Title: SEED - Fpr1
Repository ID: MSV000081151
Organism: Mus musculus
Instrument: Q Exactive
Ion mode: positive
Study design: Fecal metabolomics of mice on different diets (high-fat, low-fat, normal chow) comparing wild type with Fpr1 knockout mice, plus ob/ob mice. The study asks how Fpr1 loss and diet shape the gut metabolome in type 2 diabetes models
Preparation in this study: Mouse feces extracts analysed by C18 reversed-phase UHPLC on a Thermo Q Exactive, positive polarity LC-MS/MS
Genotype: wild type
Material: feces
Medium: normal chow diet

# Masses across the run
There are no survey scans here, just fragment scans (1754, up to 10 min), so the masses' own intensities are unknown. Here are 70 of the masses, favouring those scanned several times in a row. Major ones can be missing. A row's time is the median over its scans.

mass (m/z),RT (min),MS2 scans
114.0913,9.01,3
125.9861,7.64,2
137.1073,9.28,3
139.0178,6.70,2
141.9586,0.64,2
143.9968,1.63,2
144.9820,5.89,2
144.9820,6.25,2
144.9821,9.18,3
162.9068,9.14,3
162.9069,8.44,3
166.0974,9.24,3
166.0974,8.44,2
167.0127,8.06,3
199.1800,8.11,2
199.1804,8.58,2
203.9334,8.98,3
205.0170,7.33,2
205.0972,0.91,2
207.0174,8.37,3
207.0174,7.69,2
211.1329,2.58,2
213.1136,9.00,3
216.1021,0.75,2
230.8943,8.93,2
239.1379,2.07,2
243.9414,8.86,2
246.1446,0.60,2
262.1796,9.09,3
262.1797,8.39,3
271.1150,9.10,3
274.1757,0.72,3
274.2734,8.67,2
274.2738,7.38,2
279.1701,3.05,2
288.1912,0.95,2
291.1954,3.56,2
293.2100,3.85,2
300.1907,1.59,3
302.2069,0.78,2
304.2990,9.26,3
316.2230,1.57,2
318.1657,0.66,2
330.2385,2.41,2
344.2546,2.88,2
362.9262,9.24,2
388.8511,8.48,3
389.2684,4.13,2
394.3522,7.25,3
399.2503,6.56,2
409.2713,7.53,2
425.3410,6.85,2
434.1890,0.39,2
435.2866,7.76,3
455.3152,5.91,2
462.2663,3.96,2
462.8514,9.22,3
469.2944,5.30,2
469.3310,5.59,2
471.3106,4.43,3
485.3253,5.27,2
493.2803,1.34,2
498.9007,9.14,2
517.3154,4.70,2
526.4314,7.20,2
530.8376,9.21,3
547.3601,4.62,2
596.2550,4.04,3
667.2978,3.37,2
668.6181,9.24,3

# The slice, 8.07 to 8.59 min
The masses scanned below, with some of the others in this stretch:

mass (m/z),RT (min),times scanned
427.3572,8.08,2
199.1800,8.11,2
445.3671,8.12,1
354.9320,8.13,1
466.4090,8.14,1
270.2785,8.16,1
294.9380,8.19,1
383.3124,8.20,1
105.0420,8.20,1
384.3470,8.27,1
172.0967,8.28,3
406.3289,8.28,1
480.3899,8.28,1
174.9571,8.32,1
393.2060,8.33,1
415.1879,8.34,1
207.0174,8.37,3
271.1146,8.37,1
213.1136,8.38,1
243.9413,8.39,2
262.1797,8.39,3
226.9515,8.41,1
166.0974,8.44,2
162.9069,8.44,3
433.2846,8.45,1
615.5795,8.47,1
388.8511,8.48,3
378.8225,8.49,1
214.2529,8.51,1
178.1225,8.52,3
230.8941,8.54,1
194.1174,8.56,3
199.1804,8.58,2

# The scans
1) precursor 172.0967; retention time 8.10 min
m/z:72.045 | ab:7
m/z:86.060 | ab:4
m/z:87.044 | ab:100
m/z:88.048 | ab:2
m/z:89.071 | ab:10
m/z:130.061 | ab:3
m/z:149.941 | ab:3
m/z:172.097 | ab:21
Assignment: Assigned ions: 87.044 C4H7O2+, 72.045 C3H6NO+. The ion is C8H14NO3+.

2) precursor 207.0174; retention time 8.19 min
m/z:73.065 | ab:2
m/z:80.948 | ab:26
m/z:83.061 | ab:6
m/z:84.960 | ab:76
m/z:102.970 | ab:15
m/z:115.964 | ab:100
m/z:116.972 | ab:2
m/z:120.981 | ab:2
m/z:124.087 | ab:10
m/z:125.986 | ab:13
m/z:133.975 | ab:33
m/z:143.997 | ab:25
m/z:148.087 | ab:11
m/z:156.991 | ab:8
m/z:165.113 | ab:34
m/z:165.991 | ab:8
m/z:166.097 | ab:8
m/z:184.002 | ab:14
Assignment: Reads as inorganic or metal-containing ion. This scan alone may not settle the call.

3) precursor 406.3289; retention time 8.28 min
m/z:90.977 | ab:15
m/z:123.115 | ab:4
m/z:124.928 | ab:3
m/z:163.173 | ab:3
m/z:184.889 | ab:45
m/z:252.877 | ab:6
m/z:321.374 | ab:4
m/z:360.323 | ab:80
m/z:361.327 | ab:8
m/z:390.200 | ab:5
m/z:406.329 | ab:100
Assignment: Precursor loses CH2O2 to 360.323. Likely formula C23H45NO3 ([M+Na]+, ion C23H45NNaO3+). This ion alone may not settle the call.

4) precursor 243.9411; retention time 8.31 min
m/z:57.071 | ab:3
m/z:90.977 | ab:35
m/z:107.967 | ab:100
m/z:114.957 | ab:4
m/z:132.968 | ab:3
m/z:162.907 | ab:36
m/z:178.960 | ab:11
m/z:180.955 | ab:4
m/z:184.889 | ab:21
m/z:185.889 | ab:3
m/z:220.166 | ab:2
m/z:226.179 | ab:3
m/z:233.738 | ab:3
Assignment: Reads as inorganic or metal-containing ion.

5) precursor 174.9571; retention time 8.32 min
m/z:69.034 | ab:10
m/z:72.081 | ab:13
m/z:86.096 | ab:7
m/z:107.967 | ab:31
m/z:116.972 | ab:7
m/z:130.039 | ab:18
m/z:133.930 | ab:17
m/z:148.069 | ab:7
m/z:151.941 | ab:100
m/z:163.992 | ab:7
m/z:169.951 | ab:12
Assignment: Reads as inorganic or metal-containing ion.

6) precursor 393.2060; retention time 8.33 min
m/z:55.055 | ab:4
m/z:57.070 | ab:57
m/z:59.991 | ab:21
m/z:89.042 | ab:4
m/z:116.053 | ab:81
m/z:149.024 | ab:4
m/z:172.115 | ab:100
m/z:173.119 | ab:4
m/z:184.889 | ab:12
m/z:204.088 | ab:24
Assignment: Likely formula C18H36N2OS3 ([M+H]+, ion C18H37N2OS3+).
Chance of each structure for C18H36N2OS3 [M+H]+: CCCCN(CCCC)C(=O)SSC(=S)N(CCCC)CCCC (in silico) (16%); CCCCN(CCCC)C(=S)S(=O)C(=S)N(CCCC)CCCC (in silico) (3%); something else (81%)

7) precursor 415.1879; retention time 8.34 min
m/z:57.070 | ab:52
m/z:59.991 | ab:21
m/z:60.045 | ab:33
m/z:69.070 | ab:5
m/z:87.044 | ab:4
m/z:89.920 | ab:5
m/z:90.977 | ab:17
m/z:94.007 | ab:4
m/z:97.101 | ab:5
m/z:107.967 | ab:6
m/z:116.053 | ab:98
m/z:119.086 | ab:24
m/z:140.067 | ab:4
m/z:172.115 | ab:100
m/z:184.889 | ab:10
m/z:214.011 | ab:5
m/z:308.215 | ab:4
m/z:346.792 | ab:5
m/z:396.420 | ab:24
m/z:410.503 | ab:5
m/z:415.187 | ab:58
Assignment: Comes out with scan 6, and the two masses fit one molecule, C18H36N2OS3, as [M+H]+ there and [M+Na]+ here. That would make the ion C18H36N2NaOS3+.

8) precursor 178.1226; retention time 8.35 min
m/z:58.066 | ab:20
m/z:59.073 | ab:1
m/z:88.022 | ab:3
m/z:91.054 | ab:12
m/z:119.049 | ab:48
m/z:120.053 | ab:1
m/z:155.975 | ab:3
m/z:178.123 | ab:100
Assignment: Assigned product ions: 119.049 C8H7O+, 91.054 C7H7+, 58.066 C3H8N+. The ion is C11H16NO+. Likely class: Benzene and substituted derivatives.
Chance of each structure for C11H16NO [M]+: (3-formylphenyl)methyl-trimethylazanium, C[N+](C)(C)Cc1cccc(C=O)c1 (34%); (2-formylphenyl)methyl-trimethylazanium, C[N+](C)(C)Cc1ccccc1C=O (27%); trimethyl(phenacyl)azanium, C[N+](C)(C)CC(=O)c1ccccc1 (16%); (4-formylphenyl)methyl-trimethylazanium, C[N+](C)(C)Cc1ccc(C=O)cc1 (4%); something else (19%)

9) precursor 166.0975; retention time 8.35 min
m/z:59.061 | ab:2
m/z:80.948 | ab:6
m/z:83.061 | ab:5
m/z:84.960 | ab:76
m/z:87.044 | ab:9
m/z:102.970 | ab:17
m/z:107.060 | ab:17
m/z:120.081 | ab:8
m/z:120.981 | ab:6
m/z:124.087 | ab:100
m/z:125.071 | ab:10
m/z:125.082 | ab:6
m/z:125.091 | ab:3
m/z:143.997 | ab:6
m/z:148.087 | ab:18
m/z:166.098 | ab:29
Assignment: Precursor loses H2O to 148.087, C2H2O to 124.087. Best ion formula, uncertain: C8H12N3O+.
Chance of each structure for C8H11N3O [M+H]+: N-(4,6-dimethylpyrimidin-2-yl)acetamide, CC(=O)Nc1nc(C)cc(C)n1 (4%); 1-(4,6-dimethyl-1,3,5-triazin-2-yl)propan-2-one, CC(=O)Cc1nc(C)nc(C)n1 (3%); N-(2,6-dimethylpyrimidin-4-yl)acetamide, CC(=O)Nc1cc(C)nc(C)n1 (in silico) (3%); something else (90%)

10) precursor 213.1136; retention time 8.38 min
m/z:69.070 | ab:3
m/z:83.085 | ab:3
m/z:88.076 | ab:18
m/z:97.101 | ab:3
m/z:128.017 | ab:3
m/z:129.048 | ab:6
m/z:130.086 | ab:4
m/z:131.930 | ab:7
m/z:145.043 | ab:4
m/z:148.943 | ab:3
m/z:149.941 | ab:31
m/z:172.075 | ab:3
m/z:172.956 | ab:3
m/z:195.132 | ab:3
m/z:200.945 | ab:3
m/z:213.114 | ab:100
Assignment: Reads as inorganic or metal-containing ion. This scan alone may not settle the call.

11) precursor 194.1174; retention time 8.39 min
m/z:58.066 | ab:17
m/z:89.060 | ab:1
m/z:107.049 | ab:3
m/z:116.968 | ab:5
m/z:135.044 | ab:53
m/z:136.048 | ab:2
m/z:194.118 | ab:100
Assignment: Precursor loses C3H9N to 135.044. Fragments: 135.044 C8H7O2+, 107.049 C7H7O+, 58.066 C3H8N+. [M]+ of C11H16NO2; best candidate, uncertain: (4-carboxyphenyl)methyl-trimethylazanium, C[N+](C)(C)Cc1ccc(C(=O)O)cc1.
Chance of each structure for C11H16NO2 [M]+: (4-carboxyphenyl)methyl-trimethylazanium, C[N+](C)(C)Cc1ccc(C(=O)O)cc1 (57%); (3-carboxyphenyl)methyl-trimethylazanium, C[N+](C)(C)Cc1cccc(C(=O)O)c1 (6%); something else (37%)

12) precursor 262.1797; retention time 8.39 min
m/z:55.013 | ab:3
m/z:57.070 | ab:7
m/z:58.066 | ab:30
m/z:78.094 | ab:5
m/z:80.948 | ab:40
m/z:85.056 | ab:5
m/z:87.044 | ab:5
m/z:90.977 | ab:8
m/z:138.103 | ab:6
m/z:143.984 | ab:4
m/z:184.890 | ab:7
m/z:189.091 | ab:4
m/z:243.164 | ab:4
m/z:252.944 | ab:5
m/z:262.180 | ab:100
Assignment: The ion is C16H24NO2+. This scan alone may not settle the call.

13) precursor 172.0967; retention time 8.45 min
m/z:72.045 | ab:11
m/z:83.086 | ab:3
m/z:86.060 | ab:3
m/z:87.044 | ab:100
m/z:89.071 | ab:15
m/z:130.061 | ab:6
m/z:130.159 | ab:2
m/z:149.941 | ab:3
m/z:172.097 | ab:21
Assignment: Assigned ions: 87.044 C4H7O2+, 72.045 C3H6NO+. The ion is C8H14NO3+.

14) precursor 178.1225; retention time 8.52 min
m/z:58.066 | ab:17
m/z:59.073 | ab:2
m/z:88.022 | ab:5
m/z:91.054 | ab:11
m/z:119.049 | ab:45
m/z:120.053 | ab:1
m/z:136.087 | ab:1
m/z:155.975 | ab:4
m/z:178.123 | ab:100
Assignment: The ion is C11H16NO+. Likely class: Benzene and substituted derivatives.
Chance of each structure for C11H16NO [M]+: (3-formylphenyl)methyl-trimethylazanium, C[N+](C)(C)Cc1cccc(C=O)c1 (34%); (2-formylphenyl)methyl-trimethylazanium, C[N+](C)(C)Cc1ccccc1C=O (27%); trimethyl(phenacyl)azanium, C[N+](C)(C)CC(=O)c1ccccc1 (16%); (4-formylphenyl)methyl-trimethylazanium, C[N+](C)(C)Cc1ccc(C=O)cc1 (4%); something else (19%)

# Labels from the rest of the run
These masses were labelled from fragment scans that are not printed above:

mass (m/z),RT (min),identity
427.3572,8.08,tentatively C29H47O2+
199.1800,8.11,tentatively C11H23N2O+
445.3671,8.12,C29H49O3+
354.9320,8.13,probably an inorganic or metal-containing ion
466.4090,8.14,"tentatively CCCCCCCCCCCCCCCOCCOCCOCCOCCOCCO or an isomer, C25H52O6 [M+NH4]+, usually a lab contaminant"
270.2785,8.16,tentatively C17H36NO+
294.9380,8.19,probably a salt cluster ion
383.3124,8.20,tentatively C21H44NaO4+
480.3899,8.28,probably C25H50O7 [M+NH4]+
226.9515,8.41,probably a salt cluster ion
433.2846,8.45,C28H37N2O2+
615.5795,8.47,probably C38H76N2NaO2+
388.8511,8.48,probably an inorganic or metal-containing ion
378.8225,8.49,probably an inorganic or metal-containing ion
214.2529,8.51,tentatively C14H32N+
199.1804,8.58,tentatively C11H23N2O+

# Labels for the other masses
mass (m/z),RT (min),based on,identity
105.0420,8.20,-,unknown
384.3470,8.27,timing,probably [M+H]+ of the molecule that gives 406.3289 (C23H45NO3)
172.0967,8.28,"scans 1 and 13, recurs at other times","C8H14NO3+ (perhaps background, or a peak's tail)"
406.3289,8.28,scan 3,probably C23H45NO3 [M+Na]+
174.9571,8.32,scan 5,probably an inorganic or metal-containing ion
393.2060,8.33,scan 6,probably C18H36N2OS3 [M+H]+
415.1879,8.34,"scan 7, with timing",probably [M+Na]+ of the molecule that gives 393.2060 (C18H36N2OS3)
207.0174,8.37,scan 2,probably an inorganic or metal-containing ion
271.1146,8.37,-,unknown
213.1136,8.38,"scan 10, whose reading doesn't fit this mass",unknown
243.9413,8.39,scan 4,probably an inorganic or metal-containing ion
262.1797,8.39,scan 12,probably C16H24NO2+
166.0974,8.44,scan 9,tentatively C8H12N3O+
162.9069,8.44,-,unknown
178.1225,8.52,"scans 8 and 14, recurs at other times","C11H16NO+ (perhaps background, or a peak's tail)"
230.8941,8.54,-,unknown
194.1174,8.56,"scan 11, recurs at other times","tentatively (4-carboxyphenyl)methyl-trimethylazanium, C11H16NO2 [M]+, usually a lab contaminant (perhaps background, or a peak's tail)"

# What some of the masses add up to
- At 8.28 min, 2 masses probably come from one molecule, C23H45NO3: 406.3289 [M+Na]+ and 384.3470 [M+H]+.
- At 8.33 min, 2 masses probably come from one molecule, C18H36N2OS3: 393.2060 [M+H]+ and 415.1879 [M+Na]+.